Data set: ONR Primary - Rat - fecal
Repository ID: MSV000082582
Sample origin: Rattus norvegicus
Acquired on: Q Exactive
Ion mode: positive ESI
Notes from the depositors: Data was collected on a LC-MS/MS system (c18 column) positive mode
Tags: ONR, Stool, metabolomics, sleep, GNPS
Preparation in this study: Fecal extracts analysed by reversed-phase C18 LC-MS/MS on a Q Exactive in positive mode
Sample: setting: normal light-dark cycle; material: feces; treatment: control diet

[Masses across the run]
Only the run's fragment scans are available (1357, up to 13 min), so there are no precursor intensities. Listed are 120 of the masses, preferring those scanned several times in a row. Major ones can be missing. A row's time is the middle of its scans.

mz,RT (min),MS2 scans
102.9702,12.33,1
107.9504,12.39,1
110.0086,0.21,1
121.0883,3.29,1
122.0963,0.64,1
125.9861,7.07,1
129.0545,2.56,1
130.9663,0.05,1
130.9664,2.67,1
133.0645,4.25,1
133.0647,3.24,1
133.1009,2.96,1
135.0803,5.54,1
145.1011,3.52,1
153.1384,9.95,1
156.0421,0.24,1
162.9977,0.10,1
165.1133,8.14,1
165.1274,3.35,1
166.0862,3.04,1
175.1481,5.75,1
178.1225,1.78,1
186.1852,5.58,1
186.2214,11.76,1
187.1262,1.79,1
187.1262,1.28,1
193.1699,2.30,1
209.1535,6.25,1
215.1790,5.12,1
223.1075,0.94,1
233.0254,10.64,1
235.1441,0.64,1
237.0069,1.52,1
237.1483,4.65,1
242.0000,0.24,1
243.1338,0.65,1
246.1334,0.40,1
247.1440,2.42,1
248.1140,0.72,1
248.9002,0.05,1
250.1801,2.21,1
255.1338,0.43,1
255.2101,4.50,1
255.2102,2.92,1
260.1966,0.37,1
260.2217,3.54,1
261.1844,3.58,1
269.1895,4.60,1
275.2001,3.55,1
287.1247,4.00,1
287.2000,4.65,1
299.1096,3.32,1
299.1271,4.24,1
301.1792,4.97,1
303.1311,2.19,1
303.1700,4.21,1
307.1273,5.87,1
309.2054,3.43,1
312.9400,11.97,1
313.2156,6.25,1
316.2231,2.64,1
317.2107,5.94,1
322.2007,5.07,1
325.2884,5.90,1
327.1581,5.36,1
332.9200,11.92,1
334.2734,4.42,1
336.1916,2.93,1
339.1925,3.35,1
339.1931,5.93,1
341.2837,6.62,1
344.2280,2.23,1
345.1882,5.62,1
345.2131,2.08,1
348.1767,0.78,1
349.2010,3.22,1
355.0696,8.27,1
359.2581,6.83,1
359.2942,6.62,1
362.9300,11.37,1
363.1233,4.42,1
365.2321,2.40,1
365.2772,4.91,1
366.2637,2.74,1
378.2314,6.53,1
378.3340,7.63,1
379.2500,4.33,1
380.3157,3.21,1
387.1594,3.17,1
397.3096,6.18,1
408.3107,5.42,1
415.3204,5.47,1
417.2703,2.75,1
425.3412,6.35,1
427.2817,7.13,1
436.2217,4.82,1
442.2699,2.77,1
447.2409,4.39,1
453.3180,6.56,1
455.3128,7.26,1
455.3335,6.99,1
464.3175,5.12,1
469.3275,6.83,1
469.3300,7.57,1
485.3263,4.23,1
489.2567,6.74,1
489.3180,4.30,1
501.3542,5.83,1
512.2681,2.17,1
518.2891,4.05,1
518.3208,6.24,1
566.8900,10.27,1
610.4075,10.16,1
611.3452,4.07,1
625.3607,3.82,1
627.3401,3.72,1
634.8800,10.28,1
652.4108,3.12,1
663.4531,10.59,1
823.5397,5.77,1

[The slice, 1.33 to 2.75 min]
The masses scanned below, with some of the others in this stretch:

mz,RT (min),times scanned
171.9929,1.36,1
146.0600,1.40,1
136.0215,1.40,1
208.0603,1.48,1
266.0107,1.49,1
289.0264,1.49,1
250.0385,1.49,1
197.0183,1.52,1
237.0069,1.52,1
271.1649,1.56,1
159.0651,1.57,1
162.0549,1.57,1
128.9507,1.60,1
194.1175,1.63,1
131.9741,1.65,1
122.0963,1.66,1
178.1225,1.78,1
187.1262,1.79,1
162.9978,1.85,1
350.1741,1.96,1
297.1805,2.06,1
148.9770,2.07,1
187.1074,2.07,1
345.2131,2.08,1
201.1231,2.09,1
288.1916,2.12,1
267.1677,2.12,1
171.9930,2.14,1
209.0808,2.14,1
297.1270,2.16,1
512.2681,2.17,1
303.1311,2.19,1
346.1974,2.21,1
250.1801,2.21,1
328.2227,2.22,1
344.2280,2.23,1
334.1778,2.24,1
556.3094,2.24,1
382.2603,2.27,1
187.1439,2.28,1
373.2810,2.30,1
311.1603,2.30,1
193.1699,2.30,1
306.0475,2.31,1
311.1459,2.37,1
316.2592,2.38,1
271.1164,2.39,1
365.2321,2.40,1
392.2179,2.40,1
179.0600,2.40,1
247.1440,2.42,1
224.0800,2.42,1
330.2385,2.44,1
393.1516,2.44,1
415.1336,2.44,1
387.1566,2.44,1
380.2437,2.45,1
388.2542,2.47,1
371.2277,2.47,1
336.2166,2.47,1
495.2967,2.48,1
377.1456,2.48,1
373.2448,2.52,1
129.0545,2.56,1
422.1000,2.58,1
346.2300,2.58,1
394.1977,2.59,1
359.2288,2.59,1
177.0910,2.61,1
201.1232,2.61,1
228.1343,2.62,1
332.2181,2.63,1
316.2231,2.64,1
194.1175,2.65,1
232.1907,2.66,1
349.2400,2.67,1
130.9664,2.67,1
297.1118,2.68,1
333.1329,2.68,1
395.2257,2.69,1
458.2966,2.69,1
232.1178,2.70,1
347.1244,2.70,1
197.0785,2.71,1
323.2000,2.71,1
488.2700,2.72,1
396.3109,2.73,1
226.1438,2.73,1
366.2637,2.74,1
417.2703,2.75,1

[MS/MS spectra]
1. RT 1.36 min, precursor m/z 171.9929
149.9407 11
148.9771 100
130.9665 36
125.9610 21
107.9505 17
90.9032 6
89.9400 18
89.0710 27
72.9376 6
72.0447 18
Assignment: Reads as inorganic or metal-containing ion.

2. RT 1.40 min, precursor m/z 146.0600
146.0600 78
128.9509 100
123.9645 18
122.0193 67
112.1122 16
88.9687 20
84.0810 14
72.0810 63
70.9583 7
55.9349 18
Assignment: The ion is C9H8NO+. This scan alone may not settle the call. Much of the strong signal is not assigned to this ion.

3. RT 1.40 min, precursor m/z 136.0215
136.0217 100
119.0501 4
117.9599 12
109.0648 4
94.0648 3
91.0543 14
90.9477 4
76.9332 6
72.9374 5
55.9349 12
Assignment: Reads as inorganic or metal-containing ion.

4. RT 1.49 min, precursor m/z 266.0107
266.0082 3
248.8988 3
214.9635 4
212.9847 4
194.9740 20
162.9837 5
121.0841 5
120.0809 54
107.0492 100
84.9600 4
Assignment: Fragments with one fitting formula: 107.0492 C7H7O+. No formula scored well. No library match.

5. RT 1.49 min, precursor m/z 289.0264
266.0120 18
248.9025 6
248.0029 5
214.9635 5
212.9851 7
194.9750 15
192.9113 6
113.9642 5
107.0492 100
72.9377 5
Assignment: Reads as inorganic or metal-containing ion. This scan alone may not settle the call.

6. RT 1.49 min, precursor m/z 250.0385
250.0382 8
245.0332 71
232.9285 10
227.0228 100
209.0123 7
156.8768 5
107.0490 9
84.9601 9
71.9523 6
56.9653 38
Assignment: Probably not a sample metabolite as such: calcium adduct ion, CaC7H15N2O3Cl+.

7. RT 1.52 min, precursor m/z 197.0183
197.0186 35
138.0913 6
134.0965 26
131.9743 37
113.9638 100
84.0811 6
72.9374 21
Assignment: Reads as inorganic or metal-containing ion.

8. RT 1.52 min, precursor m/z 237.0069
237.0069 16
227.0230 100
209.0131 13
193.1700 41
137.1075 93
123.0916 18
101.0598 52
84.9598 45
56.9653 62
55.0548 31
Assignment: Neutral losses: CO to 209.0131. Fragments with one fitting formula: 101.0598 C5H9O2+, 55.0548 C4H7+. No formula scored well. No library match.

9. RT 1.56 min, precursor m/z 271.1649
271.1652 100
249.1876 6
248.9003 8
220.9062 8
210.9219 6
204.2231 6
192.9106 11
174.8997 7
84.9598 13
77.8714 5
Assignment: Reads as inorganic or metal-containing ion.

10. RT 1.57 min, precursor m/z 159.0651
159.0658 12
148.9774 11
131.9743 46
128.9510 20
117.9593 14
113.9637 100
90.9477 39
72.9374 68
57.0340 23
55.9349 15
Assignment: Ion formula probably C7H11O4+. The call may need more than this one scan. Much of the strong signal is not assigned to this ion.

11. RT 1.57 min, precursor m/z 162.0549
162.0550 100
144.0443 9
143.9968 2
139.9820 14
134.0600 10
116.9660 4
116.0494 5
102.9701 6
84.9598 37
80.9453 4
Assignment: Ion formula probably C9H8NO2+.

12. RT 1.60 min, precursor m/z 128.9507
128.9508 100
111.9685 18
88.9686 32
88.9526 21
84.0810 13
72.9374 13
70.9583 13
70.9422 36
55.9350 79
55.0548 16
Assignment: Probably not a sample metabolite as such: iron adduct ion, FeC2H3NO2+.

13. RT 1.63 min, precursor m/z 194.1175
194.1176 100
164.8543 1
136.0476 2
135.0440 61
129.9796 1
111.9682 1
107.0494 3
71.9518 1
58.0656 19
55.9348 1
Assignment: Tentatively (4-carboxyphenyl)methyl-trimethylazanium, C[N+](C)(C)Cc1ccc(C(=O)O)cc1 or a related isomer (C11H16NO2, [M]+).
Chance of each structure for C11H16NO2 [M]+: (4-carboxyphenyl)methyl-trimethylazanium, C[N+](C)(C)Cc1ccc(C(=O)O)cc1 0.48 | (3-carboxyphenyl)methyl-trimethylazanium, C[N+](C)(C)Cc1cccc(C(=O)O)c1 0.06 | other 0.46
Peaks: 58.0656 C3H8N+ | 107.0494 C7H7O+ | 135.0440 C8H7O2+ | 194.1176 precursor

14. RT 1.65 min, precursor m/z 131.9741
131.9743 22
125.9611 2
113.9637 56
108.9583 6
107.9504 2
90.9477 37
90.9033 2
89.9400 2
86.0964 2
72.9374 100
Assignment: Reads as inorganic or metal-containing ion.

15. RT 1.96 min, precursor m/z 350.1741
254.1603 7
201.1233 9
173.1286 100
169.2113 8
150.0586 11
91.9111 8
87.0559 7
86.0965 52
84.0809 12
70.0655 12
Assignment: C14H28N3O5S+; most likely C14H27N3O5S as [M+H]+. No structure assigned. Class: Carboxylic acids and derivatives.
Chance of each structure for C14H27N3O5S [M+H]+: Ser-Ile-Met, CCC(C)C(NC(=O)C(N)CO)C(=O)NC(CCSC)C(=O)O 0.11 | Ser-Leu-Met, CSCCC(NC(=O)C(CC(C)C)NC(=O)C(N)CO)C(=O)O 0.06 | other 0.83
Peaks: 70.0655 C4H8N+ | 84.0809 C5H10N+ | 86.0965 C5H12N+ | 87.0559 C3H7N2O+ | 150.0586 C5H12NO2S+ | 173.1286 C8H17N2O2+ | 201.1233 C9H17N2O3+

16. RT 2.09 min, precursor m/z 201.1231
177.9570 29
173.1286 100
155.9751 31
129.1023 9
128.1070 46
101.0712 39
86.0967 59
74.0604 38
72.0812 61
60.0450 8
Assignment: The ion is C9H17N2O3+. Class: Carboxylic acids and derivatives.
Chance of each structure for C9H16N2O3 [M+H]+: 3-[(1R)-1-hydroxyethyl]-6-propan-2-ylpiperazine-2,5-dione, CC(C)C1NC(=O)C(C(C)O)NC1=O 0.18 | other 0.82
Peaks: 60.0450 C2H6NO+ | 72.0812 C4H10N+ | 74.0604 C3H8NO+ | 86.0967 C5H12N+ | 101.0712 C4H9N2O+ | 128.1070 C7H14NO+ | 129.1023 C6H13N2O+ | 173.1286 C8H17N2O2+

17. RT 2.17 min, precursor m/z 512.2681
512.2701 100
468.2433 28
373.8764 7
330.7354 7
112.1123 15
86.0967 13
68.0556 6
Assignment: C21H39N5NaO8+; most likely C21H39N5O8 as [M+Na]+. No structure assigned. Another ion of the same compound would help confirm this.
Peaks: 86.0967 C5H12N+ | 112.1123 C7H14N+ | 468.2433 C19H35N5NaO7+ | 512.2701 precursor

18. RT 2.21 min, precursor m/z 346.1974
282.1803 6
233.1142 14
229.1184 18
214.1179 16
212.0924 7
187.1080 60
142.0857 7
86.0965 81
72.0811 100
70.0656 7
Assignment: C15H28N3O6+; most likely C15H27N3O6 as [M+H]+. No structure assigned. Class: Polypeptides.
Chance of each structure for C15H27N3O6 [M+H]+: Ile-Asp-Val, CCC(C)C(N)C(=O)NC(CC(=O)O)C(=O)NC(C(=O)O)C(C)C 0.48 | Leu-Asp-Val, CC(C)CC(N)C(=O)NC(CC(=O)O)C(=O)NC(C(=O)O)C(C)C 0.17 | other 0.35
Peaks: 70.0656 C4H8N+ | 72.0811 C4H10N+ | 86.0965 C5H12N+ | 142.0857 C7H12NO2+ | 187.1080 C8H15N2O3+ | 212.0924 C10H14NO4+ | 214.1179 C9H16N3O3+ | 229.1184 C10H17N2O4+ | 233.1142 C9H17N2O5+ | 282.1803 C14H24N3O3+

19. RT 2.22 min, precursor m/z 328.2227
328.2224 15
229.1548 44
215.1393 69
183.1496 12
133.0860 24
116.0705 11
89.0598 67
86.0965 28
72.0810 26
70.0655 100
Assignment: C16H30N3O4+; most likely C16H29N3O4 as [M+H]+. No structure assigned.
Chance of each structure for C16H29N3O4 [M+H]+: Diprotin B, CC(C)CC(NC(=O)C1CCCN1C(=O)C(N)C(C)C)C(=O)O 0.18 | CCC(C)C(NC(=O)C1CCCN1C(=O)C(N)C(C)C)C(=O)O 0.12 | Ile-Pro-Val, CCC(C)C(N)C(=O)N1CCCC1C(=O)NC(C(=O)O)C(C)C 0.11 | Leu-Pro-Val, CC(C)CC(N)C(=O)N1CCCC1C(=O)NC(C(=O)O)C(C)C 0.04 | other 0.55
Peaks: 70.0655 C4H8N+ | 72.0810 C4H10N+ | 86.0965 C5H12N+ | 116.0705 C5H10NO2+ | 183.1496 C10H19N2O+ | 215.1393 C10H19N2O3+ | 229.1548 C11H21N2O3+ | 328.2224 precursor

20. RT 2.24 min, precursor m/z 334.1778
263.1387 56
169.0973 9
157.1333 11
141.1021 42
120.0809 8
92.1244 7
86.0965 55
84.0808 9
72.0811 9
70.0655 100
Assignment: [M+H]+ of C17H23N3O4; probably Ala-Pro-Phe, CC(N)C(=O)N1CCCC1C(=O)NC(Cc1ccccc1)C(=O)O or a near isomer. Class: Polypeptides.
Peaks: 70.0655 C4H8N+ | 72.0811 C4H10N+ | 84.0808 C5H10N+ | 86.0965 C5H12N+ | 120.0809 C8H10N+ | 141.1021 C7H13N2O+ | 157.1333 C8H17N2O+ | 169.0973 C8H13N2O2+ | 263.1387 C14H19N2O3+

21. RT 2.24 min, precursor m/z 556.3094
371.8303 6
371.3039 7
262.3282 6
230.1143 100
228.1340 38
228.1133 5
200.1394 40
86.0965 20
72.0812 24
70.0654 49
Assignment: C24H42N7O8+; most likely C24H41N7O8 as [M+H]+. No structure assigned.
Chance of each structure for C24H41N7O8 [M+H]+: CCC(C)C(NC(=O)C(N)CC(N)=O)C(=O)NC(C(=O)N1CCCC1C(=O)NC(CC(N)=O)C(=O)O)C(C)C (in silico) 0.12 | CC(C)CC(NC(=O)C(N)CC(N)=O)C(=O)NC(C(=O)N1CCCC1C(=O)NC(CC(N)=O)C(=O)O)C(C)C (in silico) 0.03 | other 0.85
Peaks: 70.0654 C4H8N+ | 72.0812 C4H10N+ | 86.0965 C5H12N+ | 200.1394 C9H18N3O2+ | 228.1133 C13H14N3O+ | 228.1340 C10H18N3O3+

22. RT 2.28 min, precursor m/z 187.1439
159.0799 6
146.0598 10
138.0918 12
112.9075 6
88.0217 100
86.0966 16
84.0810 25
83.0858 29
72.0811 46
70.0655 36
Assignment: Ion formula probably C9H19N2O2+. Possibly formed in the source.
Peaks: 70.0655 C4H8N+ | 72.0811 C4H10N+ | 83.0858 C6H11+ | 84.0810 C5H10N+ | 86.0966 C5H12N+ | 138.0918 C8H12NO+

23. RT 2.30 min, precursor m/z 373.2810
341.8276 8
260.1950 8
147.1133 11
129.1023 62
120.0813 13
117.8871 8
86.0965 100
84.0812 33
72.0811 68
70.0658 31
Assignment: Tentatively Lys-Ile-Leu, CCC(C)C(NC(=O)C(N)CCCCN)C(=O)NC(CC(C)C)C(=O)O or a related isomer (C18H36N4O4, [M+H]+). Class: Polypeptides.
Peaks: 70.0658 C4H8N+ | 72.0811 C4H10N+ | 84.0812 C5H10N+ | 86.0965 C5H12N+ | 120.0813 C8H10N+ | 129.1023 C6H13N2O+ | 147.1133 C6H15N2O2+

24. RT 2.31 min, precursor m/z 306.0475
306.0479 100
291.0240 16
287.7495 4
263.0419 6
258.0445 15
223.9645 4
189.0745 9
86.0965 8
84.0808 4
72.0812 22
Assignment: Level 4: C12H11N5OS2 | [M+H]+.
Peaks: 258.0445 C11H8N5OS+ | 263.0419 C11H11N4S2+ | 291.0240 C11H9N5OS2+• | 306.0479 precursor

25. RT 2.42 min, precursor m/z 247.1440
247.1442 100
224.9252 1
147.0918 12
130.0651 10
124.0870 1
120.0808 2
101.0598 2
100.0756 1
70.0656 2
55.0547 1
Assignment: The ion is C14H19N2O2+.
Peaks: 55.0547 C4H7+ | 70.0656 C4H8N+ | 100.0756 C5H10NO+ | 101.0598 C5H9O2+ | 120.0808 C8H10N+ | 130.0651 C9H8N+ | 147.0918 C9H11N2+ | 247.1442 precursor

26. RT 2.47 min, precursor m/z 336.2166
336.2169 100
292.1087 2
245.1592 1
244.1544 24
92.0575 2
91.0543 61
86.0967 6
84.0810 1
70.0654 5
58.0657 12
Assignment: Ion formula probably C19H30NO4+.
Peaks: 58.0657 C3H8N+ | 70.0654 C4H8N+ | 86.0967 C5H12N+ | 91.0543 C7H7+ | 244.1544 C12H22NO4+ | 336.2169 precursor

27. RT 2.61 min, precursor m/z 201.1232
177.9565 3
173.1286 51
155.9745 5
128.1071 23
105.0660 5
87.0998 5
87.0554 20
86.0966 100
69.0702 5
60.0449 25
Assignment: The ion is C9H17N2O3+. Class: Carboxylic acids and derivatives.
Peaks: 60.0449 C2H6NO+ | 69.0702 C5H9+ | 86.0966 C5H12N+ | 87.0554 C3H7N2O+ | 105.0660 C3H9N2O2+ | 128.1071 C7H14NO+ | 173.1286 C8H17N2O2+

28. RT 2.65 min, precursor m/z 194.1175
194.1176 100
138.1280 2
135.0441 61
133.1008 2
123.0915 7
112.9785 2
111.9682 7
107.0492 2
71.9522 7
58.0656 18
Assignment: Tentatively (4-carboxyphenyl)methyl-trimethylazanium, C[N+](C)(C)Cc1ccc(C(=O)O)cc1 or a related isomer (C11H16NO2, [M]+).
Chance of each structure for C11H16NO2 [M]+: (4-carboxyphenyl)methyl-trimethylazanium, C[N+](C)(C)Cc1ccc(C(=O)O)cc1 0.47 | (3-carboxyphenyl)methyl-trimethylazanium, C[N+](C)(C)Cc1cccc(C(=O)O)c1 0.06 | other 0.47
Peaks: 58.0656 C3H8N+ | 135.0441 C8H7O2+ | 194.1176 precursor

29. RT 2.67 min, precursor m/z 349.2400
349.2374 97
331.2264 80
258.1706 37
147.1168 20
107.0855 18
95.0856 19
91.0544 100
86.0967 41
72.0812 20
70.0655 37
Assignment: Fragments with one fitting formula: 147.1168 C11H15+, 107.0855 C8H11+, 95.0856 C7H11+, 91.0544 C7H7+, 86.0967 C5H12N+, 72.0812 C4H10N+, 70.0655 C4H8N+. Commonly read as 91.0544 (benzyl or tropylium), 86.0967 (leucine or isoleucine immonium), 70.0655 (proline immonium), though other structures fit. No formula scored well. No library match.

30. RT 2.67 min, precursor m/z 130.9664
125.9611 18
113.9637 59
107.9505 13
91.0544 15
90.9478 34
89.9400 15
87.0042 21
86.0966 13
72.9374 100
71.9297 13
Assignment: Reads as inorganic or metal-containing ion.

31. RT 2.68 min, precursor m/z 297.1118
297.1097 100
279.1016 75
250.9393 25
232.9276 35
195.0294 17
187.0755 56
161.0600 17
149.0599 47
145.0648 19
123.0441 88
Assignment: Possibly a dimer of the ion at 149.0599. Neutral losses: H2O to 279.1016. Ranked ion formulas (unconfirmed): C18H17O4+ 0.91. Under C18H17O4+: peaks explained: 279.1016 C18H15O3+, 187.0755 C12H11O2+, 161.0600 C10H9O2+, 149.0599 C9H9O2+, 145.0648 C10H9O+, 123.0441 C7H7O2+. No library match.

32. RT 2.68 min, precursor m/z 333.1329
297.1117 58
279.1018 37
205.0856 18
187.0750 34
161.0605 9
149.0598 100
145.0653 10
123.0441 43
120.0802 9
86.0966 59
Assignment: Neutral losses: 2 H2O to 297.1117, 3 H2O to 279.1018, C6H10O4 to 187.0750. Fragments with one fitting formula: 123.0441 C7H7O2+, 120.0802 C8H10N+, 86.0966 C5H12N+. Commonly read as 86.0966 (leucine or isoleucine immonium), though other structures fit. No formula scored well. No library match.

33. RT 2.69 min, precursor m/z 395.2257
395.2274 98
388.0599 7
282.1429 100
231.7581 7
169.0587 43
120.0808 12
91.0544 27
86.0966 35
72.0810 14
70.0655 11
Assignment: C17H32N4NaO5+; most likely C17H32N4O5 as [M+Na]+. No structure assigned.
Peaks: 70.0655 C4H8N+ | 72.0810 C4H10N+ | 86.0966 C5H12N+ | 91.0544 C7H7+ | 120.0808 C8H10N+ | 169.0587 C5H10N2NaO3+ | 282.1429 C11H21N3NaO4+ | 395.2274 precursor

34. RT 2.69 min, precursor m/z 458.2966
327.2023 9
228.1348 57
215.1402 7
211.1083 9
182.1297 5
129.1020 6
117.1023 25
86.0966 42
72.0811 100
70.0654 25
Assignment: C21H40N5O6+; most likely C21H39N5O6 as [M+H]+. No structure assigned.
Chance of each structure for C21H39N5O6 [M+H]+: CC(C)CC(NC(=O)C(NC(=O)C(CCC(N)=O)NC(=O)C(N)C(C)C)C(C)C)C(=O)O (in silico) 0.07 | CCC(C)C(NC(=O)C(NC(=O)C(CCC(N)=O)NC(=O)C(N)C(C)C)C(C)C)C(=O)O (in silico) 0.03 | other 0.90
Peaks: 70.0654 C4H8N+ | 72.0811 C4H10N+ | 86.0966 C5H12N+ | 117.1023 C5H13N2O+ | 129.1020 C6H13N2O+ | 182.1297 C9H16N3O+ | 211.1083 C10H15N2O3+ | 228.1348 C10H18N3O3+ | 327.2023 C15H27N4O4+

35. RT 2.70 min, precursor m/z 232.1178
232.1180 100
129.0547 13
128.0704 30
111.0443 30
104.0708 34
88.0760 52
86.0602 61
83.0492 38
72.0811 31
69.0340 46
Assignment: The ion is C10H18NO5+.
Peaks: 69.0340 C4H5O+ | 72.0811 C4H10N+ | 83.0492 C5H7O+ | 86.0602 C4H8NO+ | 88.0760 C4H10NO+ | 104.0708 C4H10NO2+ | 111.0443 C6H7O2+ | 128.0704 C6H10NO2+ | 129.0547 C6H9O3+ | 232.1180 precursor

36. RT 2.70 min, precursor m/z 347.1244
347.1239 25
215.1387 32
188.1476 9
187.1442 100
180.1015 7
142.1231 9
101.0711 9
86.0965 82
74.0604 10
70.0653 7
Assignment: Ion formula probably C17H19N2O6+. This scan alone may not settle the call.

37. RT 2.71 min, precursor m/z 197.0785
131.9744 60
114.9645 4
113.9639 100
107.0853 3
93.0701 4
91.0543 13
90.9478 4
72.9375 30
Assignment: Reads as inorganic or metal-containing ion.

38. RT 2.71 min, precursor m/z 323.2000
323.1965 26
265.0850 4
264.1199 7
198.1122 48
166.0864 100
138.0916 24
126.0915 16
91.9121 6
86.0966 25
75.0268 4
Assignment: Fragments with one fitting formula: 86.0966 C5H12N+. Commonly read as 86.0966 (leucine or isoleucine immonium), though other structures fit. No formula scored well. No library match.

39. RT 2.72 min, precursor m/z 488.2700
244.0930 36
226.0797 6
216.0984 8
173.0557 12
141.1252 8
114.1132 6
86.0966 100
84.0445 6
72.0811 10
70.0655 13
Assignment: The ion is C21H38N5O8+.
Peaks: 70.0655 C4H8N+ | 72.0811 C4H10N+ | 84.0445 C4H6NO+ | 86.0966 C5H12N+ | 173.0557 C6H9N2O4+ | 216.0984 C8H14N3O4+ | 244.0930 C9H14N3O5+

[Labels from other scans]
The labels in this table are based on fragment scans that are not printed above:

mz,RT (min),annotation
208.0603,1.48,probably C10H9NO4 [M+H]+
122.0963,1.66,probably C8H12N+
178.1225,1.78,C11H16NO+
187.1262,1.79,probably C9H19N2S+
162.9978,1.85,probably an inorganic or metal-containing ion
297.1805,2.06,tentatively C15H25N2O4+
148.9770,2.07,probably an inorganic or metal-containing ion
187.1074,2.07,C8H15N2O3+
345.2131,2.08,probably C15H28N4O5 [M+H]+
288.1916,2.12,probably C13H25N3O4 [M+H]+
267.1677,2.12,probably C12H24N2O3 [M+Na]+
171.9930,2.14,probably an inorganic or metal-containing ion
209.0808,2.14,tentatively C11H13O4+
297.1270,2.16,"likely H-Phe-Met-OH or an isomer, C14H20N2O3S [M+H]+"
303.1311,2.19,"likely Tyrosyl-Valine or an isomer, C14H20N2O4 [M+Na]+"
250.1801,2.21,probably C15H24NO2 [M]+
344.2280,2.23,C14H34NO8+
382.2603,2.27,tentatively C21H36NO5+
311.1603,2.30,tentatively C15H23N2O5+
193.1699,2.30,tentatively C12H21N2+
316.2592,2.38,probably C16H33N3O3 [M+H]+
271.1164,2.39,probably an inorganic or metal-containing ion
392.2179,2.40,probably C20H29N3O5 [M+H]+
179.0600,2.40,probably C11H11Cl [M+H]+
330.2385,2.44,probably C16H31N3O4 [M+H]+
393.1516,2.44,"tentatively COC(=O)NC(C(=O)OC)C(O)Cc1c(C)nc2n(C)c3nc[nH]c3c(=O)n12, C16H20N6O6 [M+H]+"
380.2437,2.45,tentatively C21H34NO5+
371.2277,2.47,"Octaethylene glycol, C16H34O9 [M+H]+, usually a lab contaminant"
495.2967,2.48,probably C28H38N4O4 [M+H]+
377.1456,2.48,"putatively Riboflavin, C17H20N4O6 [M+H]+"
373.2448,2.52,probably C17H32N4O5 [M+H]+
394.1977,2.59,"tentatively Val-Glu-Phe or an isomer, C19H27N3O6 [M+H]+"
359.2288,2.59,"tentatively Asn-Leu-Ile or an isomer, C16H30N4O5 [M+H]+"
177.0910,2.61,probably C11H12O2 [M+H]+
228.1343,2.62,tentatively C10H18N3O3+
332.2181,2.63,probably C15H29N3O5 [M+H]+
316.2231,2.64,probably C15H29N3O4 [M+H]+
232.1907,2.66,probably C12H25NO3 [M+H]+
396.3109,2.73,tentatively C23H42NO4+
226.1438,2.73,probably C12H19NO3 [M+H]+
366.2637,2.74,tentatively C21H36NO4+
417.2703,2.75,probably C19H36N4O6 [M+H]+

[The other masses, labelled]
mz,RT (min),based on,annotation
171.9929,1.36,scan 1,probably an inorganic or metal-containing ion
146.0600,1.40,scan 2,probably C9H8NO+ (the spectrum may be mixed)
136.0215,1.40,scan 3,probably an inorganic or metal-containing ion
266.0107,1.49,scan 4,no label
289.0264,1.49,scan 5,probably an inorganic or metal-containing ion
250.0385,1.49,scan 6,probably a calcium adduct ion
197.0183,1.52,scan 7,probably an inorganic or metal-containing ion
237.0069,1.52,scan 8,no label
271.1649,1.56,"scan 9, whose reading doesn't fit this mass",no label
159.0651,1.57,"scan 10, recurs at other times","tentatively C7H11O4+ (the spectrum may be mixed) (perhaps background, or a peak's tail)"
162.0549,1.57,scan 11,tentatively C9H8NO2+
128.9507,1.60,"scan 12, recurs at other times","probably an iron adduct ion (perhaps background, or a peak's tail)"
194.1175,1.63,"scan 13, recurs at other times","tentatively (4-carboxyphenyl)methyl-trimethylazanium or an isomer, C11H16NO2 [M]+, usually a lab contaminant (perhaps background, or a peak's tail)"
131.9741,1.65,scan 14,probably an inorganic or metal-containing ion
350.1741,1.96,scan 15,probably C14H27N3O5S [M+H]+
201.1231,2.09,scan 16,C9H17N2O3+
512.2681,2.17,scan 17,probably C21H39N5O8 [M+Na]+
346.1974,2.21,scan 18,probably C15H27N3O6 [M+H]+
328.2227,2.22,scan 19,probably C16H29N3O4 [M+H]+
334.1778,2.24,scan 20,"likely Ala-Pro-Phe or an isomer, C17H23N3O4 [M+H]+"
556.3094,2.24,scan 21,probably C24H41N7O8 [M+H]+
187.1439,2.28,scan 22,tentatively C9H19N2O2+
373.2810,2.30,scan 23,"tentatively Lys-Ile-Leu or an isomer, C18H36N4O4 [M+H]+"
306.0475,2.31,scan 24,probably C12H11N5OS2 [M+H]+
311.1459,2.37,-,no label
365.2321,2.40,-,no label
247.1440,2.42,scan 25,C14H19N2O2+
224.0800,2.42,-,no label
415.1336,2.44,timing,probably [M+Na]+ of the molecule that gives 393.1516 (C16H20N6O6)
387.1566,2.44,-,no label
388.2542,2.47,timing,"probably [M+NH4]+ of the molecule that gives 371.2277 (Octaethylene glycol), usually a lab contaminant"
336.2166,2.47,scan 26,tentatively C19H30NO4+
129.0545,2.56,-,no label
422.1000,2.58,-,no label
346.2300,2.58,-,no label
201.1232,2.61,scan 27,C9H17N2O3+
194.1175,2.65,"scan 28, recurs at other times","tentatively (4-carboxyphenyl)methyl-trimethylazanium or an isomer, C11H16NO2 [M]+, usually a lab contaminant (perhaps background, or a peak's tail)"
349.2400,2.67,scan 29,no label
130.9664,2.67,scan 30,probably an inorganic or metal-containing ion
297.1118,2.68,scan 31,no label
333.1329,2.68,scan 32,no label
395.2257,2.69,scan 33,probably C17H32N4O5 [M+Na]+
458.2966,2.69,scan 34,probably C21H39N5O6 [M+H]+
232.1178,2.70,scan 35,C10H18NO5+
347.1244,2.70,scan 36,tentatively C17H19N2O6+
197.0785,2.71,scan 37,probably an inorganic or metal-containing ion
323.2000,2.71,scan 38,no label
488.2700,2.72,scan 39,C21H38N5O8+

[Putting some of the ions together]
- At 2.44 min, 2 masses probably come from one molecule, tentatively COC(=O)NC(C(=O)OC)C(O)Cc1c(C)nc2n(C)c3nc[nH]c3c(=O)n12 (C16H20N6O6): 393.1516 [M+H]+ and 415.1336 [M+Na]+.
- At 2.47 min, 2 masses probably come from one molecule, Octaethylene glycol (C16H34O9), usually a lab contaminant: 371.2277 [M+H]+ and 388.2542 [M+NH4]+.